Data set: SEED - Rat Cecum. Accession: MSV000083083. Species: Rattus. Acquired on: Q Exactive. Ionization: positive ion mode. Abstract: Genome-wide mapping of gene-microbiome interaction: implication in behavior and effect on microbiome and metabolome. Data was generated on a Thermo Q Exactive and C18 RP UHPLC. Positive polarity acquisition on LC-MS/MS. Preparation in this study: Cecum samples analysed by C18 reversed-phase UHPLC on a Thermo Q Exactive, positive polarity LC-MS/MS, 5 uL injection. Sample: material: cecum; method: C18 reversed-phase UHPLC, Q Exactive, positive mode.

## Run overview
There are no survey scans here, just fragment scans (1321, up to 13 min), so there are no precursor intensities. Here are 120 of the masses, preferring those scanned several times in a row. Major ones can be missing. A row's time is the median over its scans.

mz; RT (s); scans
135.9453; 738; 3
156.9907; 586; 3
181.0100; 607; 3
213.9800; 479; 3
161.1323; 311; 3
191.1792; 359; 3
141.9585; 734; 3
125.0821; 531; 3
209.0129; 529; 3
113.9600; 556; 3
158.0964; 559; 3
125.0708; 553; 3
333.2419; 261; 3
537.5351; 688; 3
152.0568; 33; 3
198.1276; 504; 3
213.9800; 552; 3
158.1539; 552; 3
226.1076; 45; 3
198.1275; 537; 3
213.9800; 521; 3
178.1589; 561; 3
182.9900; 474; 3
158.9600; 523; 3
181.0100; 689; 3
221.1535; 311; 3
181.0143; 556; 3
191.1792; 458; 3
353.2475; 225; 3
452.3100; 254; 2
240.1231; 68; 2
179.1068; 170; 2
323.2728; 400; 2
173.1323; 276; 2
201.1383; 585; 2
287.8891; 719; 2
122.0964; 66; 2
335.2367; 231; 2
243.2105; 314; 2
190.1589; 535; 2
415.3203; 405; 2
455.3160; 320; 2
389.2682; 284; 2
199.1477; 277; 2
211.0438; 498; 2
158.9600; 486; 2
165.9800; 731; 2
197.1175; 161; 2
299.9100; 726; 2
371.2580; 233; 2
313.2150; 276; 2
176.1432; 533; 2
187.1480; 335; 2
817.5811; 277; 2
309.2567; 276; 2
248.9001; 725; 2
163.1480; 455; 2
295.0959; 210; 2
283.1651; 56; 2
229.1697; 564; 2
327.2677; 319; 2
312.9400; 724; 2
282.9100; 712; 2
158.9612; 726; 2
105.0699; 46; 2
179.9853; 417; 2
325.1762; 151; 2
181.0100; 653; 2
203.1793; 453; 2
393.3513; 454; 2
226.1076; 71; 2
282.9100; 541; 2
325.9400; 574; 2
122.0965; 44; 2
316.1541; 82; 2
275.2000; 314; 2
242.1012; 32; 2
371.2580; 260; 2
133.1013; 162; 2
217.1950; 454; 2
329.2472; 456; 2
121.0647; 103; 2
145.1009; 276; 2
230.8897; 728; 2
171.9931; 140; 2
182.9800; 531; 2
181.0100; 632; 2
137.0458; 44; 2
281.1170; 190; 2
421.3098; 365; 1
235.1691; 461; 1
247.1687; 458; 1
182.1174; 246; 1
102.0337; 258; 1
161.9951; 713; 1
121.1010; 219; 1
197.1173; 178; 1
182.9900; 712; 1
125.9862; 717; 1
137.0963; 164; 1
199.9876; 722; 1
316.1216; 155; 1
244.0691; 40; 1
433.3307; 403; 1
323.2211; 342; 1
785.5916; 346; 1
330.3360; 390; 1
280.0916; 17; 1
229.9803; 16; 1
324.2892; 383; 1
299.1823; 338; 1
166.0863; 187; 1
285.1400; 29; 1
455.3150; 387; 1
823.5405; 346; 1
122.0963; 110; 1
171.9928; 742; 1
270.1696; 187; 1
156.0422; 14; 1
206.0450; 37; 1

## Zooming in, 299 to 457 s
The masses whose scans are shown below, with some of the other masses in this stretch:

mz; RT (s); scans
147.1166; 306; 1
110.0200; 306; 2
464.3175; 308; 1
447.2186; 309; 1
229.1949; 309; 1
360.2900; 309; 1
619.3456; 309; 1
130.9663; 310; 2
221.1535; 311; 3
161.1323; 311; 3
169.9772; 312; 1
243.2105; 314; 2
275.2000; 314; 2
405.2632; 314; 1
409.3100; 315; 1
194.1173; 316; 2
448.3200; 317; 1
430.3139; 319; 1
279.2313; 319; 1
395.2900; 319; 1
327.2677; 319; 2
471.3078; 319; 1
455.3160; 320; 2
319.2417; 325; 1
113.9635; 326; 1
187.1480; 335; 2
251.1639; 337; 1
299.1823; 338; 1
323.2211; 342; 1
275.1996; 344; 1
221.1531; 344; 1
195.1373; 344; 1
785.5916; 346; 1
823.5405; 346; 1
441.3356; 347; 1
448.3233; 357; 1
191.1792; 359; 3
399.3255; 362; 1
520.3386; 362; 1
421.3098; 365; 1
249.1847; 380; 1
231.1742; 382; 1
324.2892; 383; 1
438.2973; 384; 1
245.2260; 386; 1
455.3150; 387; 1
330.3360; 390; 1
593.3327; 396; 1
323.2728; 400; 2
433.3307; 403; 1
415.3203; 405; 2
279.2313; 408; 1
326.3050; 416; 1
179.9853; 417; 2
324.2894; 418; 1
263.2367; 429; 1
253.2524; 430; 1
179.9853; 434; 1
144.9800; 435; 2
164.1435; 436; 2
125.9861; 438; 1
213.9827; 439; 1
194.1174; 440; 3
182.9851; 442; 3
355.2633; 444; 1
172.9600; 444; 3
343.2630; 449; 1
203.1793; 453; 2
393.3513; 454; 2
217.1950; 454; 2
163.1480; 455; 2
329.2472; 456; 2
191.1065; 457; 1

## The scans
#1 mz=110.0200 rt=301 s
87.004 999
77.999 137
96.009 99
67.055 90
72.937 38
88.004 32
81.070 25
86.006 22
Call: Likely inorganic or metal-containing ion. This scan alone may not settle the call. (p = 0.90)

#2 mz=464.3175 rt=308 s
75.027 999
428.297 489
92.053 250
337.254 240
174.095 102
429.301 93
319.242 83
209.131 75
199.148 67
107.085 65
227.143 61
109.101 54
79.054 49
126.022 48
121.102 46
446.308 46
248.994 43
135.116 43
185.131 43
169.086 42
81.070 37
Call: Ion formula probably C27H46NO3S+. This scan alone may not settle the call. (p = 0.84).
Annotated peaks:
  75.027: C3H7S+
  79.054: C6H7+
  92.053: C3H10NS+
  107.085: C8H11+
  109.101: C8H13+
  121.102: C9H13+
  126.022: C2H8NO3S+
  135.116: C10H15+
  169.086: C9H13O3+
  174.095: C8H16NOS+
  199.148: C15H19+
  209.131: C16H17+
  227.143: C16H19O+
  319.242: C24H31+
  428.297: C27H42NOS+ loss of 2 H2O
  446.308: C27H44NO2S+ loss of H2O

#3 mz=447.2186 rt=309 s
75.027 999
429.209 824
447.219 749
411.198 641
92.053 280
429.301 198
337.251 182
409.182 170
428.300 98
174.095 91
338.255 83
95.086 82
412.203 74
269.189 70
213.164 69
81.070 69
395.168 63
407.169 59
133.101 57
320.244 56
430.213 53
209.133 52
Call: Losses from the precursor: H2O to 429.209, 2 H2O to 411.198. Fragments with one fitting formula: 133.101 C10H13+, 95.086 C7H11+, 81.070 C6H9+. No confident formula. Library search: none.

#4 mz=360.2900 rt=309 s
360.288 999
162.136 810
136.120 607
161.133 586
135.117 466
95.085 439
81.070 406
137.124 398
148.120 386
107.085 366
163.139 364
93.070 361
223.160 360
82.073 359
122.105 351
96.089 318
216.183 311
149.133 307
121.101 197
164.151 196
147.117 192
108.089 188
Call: Ion formula probably C23H38NO2+. This scan alone may not settle the call.

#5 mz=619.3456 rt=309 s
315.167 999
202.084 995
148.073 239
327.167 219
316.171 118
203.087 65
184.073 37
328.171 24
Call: [M+Na]+ of C33H48N4O6, probably Stercobilinogen, CCC1C(=O)NC(Cc2[nH]c(Cc3[nH]c(CC4NC(=O)C(C)C4CC)c(C)c3CCC(=O)O)c(CCC(=O)O)c2C)C1C. (p = 0.77).
Candidates for C33H48N4O6 [M+Na]+, with the chance of each:
  Stercobilinogen, CCC1C(=O)NC(Cc2[nH]c(Cc3[nH]c(CC4NC(=O)C(C)C4CC)c(C)c3CCC(=O)O)c(CCC(=O)O)c2C)C1C (77%)
  other (23%)
Annotated peaks:
  148.073: C7H11NNaO+
  202.084: C10H13NNaO2+

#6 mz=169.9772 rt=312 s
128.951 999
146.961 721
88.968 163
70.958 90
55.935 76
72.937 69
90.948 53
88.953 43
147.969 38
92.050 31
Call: Likely inorganic or metal-containing ion. (p = 0.80)

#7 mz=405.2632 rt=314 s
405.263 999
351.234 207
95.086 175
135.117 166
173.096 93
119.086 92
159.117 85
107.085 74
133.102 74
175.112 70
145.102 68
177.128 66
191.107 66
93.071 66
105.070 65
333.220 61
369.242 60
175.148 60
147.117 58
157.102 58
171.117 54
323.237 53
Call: C24H37O5+; most likely C24H36O5 as [M+H]+. No structure assigned. (p = 0.92). Class: Steroids and steroid derivatives.
Annotated peaks:
  93.071: C7H9+
  95.086: C7H11+
  105.070: C8H9+
  107.085: C8H11+
  119.086: C9H11+
  133.102: C10H13+
  135.117: C10H15+
  145.102: C11H13+
  147.117: C11H15+
  159.117: C12H15+
  171.117: C13H15+
  173.096: C12H13O+
  175.112: C12H15O+
  175.148: C13H19+
  177.128: C12H17O+
  191.107: C12H15O2+
  323.237: C23H31O+
  333.220: C24H29O+
  369.242: C24H33O3+ loss of 2 H2O
  405.263: precursor

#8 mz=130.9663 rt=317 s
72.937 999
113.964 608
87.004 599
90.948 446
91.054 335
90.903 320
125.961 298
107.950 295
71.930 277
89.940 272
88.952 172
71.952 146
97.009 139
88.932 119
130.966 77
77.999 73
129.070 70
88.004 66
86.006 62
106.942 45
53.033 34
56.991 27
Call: Likely inorganic or metal-containing ion. (p = 0.80)

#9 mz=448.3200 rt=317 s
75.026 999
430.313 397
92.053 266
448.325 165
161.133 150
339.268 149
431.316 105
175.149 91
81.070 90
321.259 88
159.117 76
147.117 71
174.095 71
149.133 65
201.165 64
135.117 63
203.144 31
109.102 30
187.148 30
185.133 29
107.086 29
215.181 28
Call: Fragments with one fitting formula: 161.133 C12H17+, 159.117 C12H15+, 149.133 C11H17+, 147.117 C11H15+, 135.117 C10H15+, 81.070 C6H9+. No confident formula. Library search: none.

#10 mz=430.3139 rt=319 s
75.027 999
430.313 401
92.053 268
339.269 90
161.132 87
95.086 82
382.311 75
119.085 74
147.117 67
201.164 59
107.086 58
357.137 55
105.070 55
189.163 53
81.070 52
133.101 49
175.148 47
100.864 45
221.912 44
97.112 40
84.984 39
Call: C27H44NOS+; most likely C27H47NO3S as [M+H-2H2O]+. No structure assigned. (p = 0.78).
Candidates for C27H47NO3S [M+H-2H2O]+, with the chance of each:
  CSCCNC(=O)CCC(C)C1CCC2C3C(O)CC4CC(O)CCC4(C)C3CCC12C (24%)
  CSCCNC(=O)CCC(C)C1CCC2C3CC(O)C4CC(O)CCC4(C)C3CCC12C (in silico) (11%)
  CSCCNC(=O)CCC(C)C1CCC2C3CCC4CC(O)CCC4(C)C3CC(O)C12C (4%)
  other (61%)
Annotated peaks:
  75.027: C3H7S+
  81.070: C6H9+
  92.053: C3H10NS+
  95.086: C7H11+
  105.070: C8H9+
  107.086: C8H11+
  119.085: C9H11+
  133.101: C10H13+
  147.117: C11H15+
  161.132: C12H17+
  175.148: C13H19+
  189.163: C14H21+
  201.164: C15H21+
  339.269: C24H35O+ loss of C3H9NS
  382.311: C26H40NO+ loss of CH4S
  430.313: precursor

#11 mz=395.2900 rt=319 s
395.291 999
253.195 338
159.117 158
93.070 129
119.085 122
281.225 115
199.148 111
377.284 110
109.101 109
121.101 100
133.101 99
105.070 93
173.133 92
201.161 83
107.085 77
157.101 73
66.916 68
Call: Ion formula probably C22H39N2O4+. (p = 0.87).
Annotated peaks:
  93.070: C7H9+
  105.070: C8H9+
  107.085: C8H11+
  109.101: C8H13+
  119.085: C9H11+
  121.101: C9H13+
  133.101: C10H13+
  157.101: C12H13+
  159.117: C12H15+
  173.133: C13H17+
  199.148: C15H19+
  253.195: C19H25+
  281.225: C21H29+
  395.291: precursor

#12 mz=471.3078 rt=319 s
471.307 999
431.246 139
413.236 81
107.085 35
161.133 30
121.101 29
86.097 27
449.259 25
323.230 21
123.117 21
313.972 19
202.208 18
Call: Fragments with one fitting formula: 161.133 C12H17+, 123.117 C9H15+, 121.101 C9H13+, 107.085 C8H11+, 86.097 C5H12N+. No confident formula. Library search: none.

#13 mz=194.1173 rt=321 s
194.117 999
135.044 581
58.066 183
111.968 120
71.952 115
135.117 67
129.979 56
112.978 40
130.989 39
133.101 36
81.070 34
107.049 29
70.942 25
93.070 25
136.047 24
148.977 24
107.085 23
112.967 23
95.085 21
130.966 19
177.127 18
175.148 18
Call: C11H16NO2+; most likely C11H16NO2 as [M]+. No structure assigned. (p = 0.79).
Candidates for C11H16NO2 [M]+, with the chance of each:
  (4-carboxyphenyl)methyl-trimethylazanium, C[N+](C)(C)Cc1ccc(C(=O)O)cc1 (48%)
  (3-carboxyphenyl)methyl-trimethylazanium, C[N+](C)(C)Cc1cccc(C(=O)O)c1 (3%)
  other (49%)
Annotated peaks:
  58.066: C3H8N+
  81.070: C6H9+
  93.070: C7H9+
  107.049: C7H7O+ loss of C4H9NO
  107.085: C8H11+ loss of C3H5NO2
  133.101: C10H13+ loss of CH3NO2
  135.044: C8H7O2+ loss of C3H9N
  135.117: C10H15+ loss of CHNO2
  194.117: precursor

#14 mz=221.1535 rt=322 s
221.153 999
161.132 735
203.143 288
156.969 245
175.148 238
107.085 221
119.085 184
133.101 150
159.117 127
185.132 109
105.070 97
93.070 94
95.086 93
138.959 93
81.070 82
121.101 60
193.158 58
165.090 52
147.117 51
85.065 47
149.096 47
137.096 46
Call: C14H21O2+; most likely C14H20O2 as [M+H]+. No structure assigned. (p = 0.88).
Candidates for C14H20O2 [M+H]+, with the chance of each:
  C=C1CCCC2(C)CC3OC(=O)CC3CC12 (10%)
  other (90%)
Annotated peaks:
  81.070: C6H9+
  85.065: C5H9O+
  93.070: C7H9+
  95.086: C7H11+
  105.070: C8H9+
  107.085: C8H11+
  119.085: C9H11+
  121.101: C9H13+
  133.101: C10H13+ loss of C4H8O2
  137.096: C9H13O+ loss of C5H8O
  147.117: C11H15+ loss of C3H6O2
  149.096: C10H13O+ loss of C4H8O
  159.117: C12H15+ loss of C2H6O2
  161.132: C12H17+ loss of C2H4O2
  165.090: C10H13O2+ loss of C4H8
  175.148: C13H19+ loss of CH2O2
  185.132: C14H17+ loss of 2 H2O
  193.158: C13H21O+ loss of CO
  203.143: C14H19O+ loss of H2O
  221.153: precursor

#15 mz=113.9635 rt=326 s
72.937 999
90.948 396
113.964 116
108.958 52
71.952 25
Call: Likely iron adduct ion: FeC2H4NO+. (p = 0.97)

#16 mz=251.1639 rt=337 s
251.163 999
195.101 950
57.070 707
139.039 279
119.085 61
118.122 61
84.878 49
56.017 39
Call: [M+H]+ of C15H22O3, probably 3,5-Di-Tert-Butyl-4-Hydroxybenzoic Acid, CC(C)(C)c1cc(C(=O)O)cc(C(C)(C)C)c1O. (p = 0.70). Class: Benzene and substituted derivatives.
Candidates for C15H22O3 [M+H]+, with the chance of each:
  3,5-Di-Tert-Butyl-4-Hydroxybenzoic Acid, CC(C)(C)c1cc(C(=O)O)cc(C(C)(C)C)c1O (70%)
  other (30%)
Annotated peaks:
  57.070: C4H9+
  119.085: C9H11+
  139.039: C7H7O3+
  195.101: C11H15O3+ loss of C4H8
  251.163: precursor

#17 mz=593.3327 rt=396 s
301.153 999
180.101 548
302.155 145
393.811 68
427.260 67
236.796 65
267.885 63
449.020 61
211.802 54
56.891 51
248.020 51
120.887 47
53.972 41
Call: C33H45N4O6+; most likely C33H44N4O6 as [M+H]+. No structure assigned. This ion alone may not settle the call. (p = 0.90).
Annotated peaks:
  180.101: C10H14NO2+
  301.153: C17H21N2O3+
  427.260: C25H35N2O4+

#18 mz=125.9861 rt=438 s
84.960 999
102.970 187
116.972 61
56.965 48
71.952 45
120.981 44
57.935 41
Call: Likely inorganic or metal-containing ion. (p = 0.80)

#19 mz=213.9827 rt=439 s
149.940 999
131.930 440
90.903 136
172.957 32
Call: Likely inorganic or metal-containing ion. (p = 0.80)

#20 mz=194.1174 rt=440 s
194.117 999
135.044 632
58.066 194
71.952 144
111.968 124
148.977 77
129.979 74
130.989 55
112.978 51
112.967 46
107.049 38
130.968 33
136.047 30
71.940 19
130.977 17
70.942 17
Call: C11H16NO2+; most likely C11H16NO2 as [M]+. No structure assigned. (p = 0.74).
Candidates for C11H16NO2 [M]+, with the chance of each:
  (4-carboxyphenyl)methyl-trimethylazanium, C[N+](C)(C)Cc1ccc(C(=O)O)cc1 (53%)
  other (47%)
Annotated peaks:
  58.066: C3H8N+
  107.049: C7H7O+ loss of C4H9NO
  135.044: C8H7O2+ loss of C3H9N
  194.117: precursor

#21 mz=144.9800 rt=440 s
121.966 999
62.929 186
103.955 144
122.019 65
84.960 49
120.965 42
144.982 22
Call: Likely inorganic or metal-containing ion. (p = 0.80)

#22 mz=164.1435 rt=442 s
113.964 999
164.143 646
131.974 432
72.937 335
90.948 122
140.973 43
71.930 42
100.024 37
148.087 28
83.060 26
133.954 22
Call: Likely inorganic or metal-containing ion. (p = 0.80)

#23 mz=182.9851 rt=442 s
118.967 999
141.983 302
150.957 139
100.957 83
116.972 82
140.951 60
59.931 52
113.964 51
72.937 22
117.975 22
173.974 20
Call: Likely inorganic or metal-containing ion. (p = 0.80)

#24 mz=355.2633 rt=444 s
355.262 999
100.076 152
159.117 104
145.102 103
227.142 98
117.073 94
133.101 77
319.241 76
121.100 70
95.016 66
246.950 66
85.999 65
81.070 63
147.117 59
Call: The ion is C24H35O2+. This scan alone may not settle the call. (p = 0.93).
Candidates for C24H34O2 [M+H]+, with the chance of each:
  C=CC1(C)CC=C2C(CCC3C(C)(C=CC=CC(=O)O)CCCC23C)C1 (12%)
  CC1(C)CCCC2(C)C3CCC4(C)C5=C(CCC4C3=CCC12)COC5=O (6%)
  other (82%)
Annotated peaks:
  81.070: C6H9+
  121.100: C9H13+
  133.101: C10H13+
  145.102: C11H13+
  147.117: C11H15+
  159.117: C12H15+
  227.142: C16H19O+
  319.241: C24H31+ loss of 2 H2O
  355.262: precursor

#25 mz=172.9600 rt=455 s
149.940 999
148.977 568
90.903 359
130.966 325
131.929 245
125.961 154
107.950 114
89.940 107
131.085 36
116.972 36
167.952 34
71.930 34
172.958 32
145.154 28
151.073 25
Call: Likely inorganic or metal-containing ion. (p = 0.80)

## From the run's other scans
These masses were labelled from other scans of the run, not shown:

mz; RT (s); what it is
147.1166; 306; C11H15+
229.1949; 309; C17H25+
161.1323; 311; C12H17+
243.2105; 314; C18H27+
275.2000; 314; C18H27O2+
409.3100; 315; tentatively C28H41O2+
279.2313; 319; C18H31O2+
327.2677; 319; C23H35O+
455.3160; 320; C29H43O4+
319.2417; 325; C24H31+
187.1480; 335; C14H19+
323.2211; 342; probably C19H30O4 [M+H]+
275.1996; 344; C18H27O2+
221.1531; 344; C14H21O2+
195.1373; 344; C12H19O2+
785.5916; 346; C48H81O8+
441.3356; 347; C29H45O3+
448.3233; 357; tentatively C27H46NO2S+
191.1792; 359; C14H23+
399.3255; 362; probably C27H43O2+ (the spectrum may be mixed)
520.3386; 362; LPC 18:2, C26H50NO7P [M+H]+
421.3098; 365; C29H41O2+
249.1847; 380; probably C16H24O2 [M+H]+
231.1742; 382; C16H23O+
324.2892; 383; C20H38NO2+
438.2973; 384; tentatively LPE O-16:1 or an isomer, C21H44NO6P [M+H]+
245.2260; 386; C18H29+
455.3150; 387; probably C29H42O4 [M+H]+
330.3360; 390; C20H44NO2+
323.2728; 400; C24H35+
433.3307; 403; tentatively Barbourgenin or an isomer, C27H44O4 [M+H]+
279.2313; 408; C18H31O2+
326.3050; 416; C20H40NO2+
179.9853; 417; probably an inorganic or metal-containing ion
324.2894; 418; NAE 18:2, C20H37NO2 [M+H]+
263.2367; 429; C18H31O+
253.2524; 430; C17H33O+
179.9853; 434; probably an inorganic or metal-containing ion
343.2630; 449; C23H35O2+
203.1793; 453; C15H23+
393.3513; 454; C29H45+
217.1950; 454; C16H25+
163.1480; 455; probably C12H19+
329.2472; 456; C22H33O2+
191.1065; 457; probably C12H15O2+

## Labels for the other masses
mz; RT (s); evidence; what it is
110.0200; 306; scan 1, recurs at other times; probably an inorganic or metal-containing ion (perhaps background, or a peak's tail)
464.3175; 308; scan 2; tentatively C27H46NO3S+
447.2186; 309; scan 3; unassigned
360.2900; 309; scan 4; tentatively C23H38NO2+
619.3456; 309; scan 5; likely Stercobilinogen, C33H48N4O6 [M+Na]+
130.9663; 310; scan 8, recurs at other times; probably an inorganic or metal-containing ion (perhaps background, or a peak's tail)
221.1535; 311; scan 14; probably C14H20O2 [M+H]+
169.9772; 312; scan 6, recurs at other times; probably an inorganic or metal-containing ion (perhaps background, or a peak's tail)
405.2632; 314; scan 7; probably C24H36O5 [M+H]+
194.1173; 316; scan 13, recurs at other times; probably C11H16NO2 [M]+ (perhaps background, or a peak's tail)
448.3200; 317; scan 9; unassigned
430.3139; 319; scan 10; probably C27H47NO3S [M+H-2H2O]+
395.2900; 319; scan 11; tentatively C22H39N2O4+
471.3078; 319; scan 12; unassigned
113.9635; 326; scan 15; probably an iron adduct ion
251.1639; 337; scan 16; likely 3,5-Di-Tert-Butyl-4-Hydroxybenzoic Acid, C15H22O3 [M+H]+, usually a lab contaminant
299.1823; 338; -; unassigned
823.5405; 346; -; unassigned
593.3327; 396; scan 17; probably C33H44N4O6 [M+H]+
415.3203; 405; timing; probably [M+H-H2O]+ of the molecule that gives 433.3307 (tentatively Barbourgenin or an isomer)
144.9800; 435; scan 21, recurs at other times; probably an inorganic or metal-containing ion (perhaps background, or a peak's tail)
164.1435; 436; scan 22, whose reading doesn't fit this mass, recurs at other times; unassigned (perhaps background, or a peak's tail)
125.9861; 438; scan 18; probably an inorganic or metal-containing ion
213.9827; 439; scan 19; probably an inorganic or metal-containing ion
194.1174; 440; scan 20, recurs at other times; probably C11H16NO2 [M]+ (perhaps background, or a peak's tail)
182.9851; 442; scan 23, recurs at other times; probably an inorganic or metal-containing ion (perhaps background, or a peak's tail)
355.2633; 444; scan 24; probably C24H35O2+
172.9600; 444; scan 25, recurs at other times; probably an inorganic or metal-containing ion (perhaps background, or a peak's tail)

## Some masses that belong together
- At 403 s, 2 masses probably come from one molecule, tentatively Barbourgenin or an isomer (C27H44O4): 433.3307 [M+H]+ and 415.3203 [M+H-H2O]+.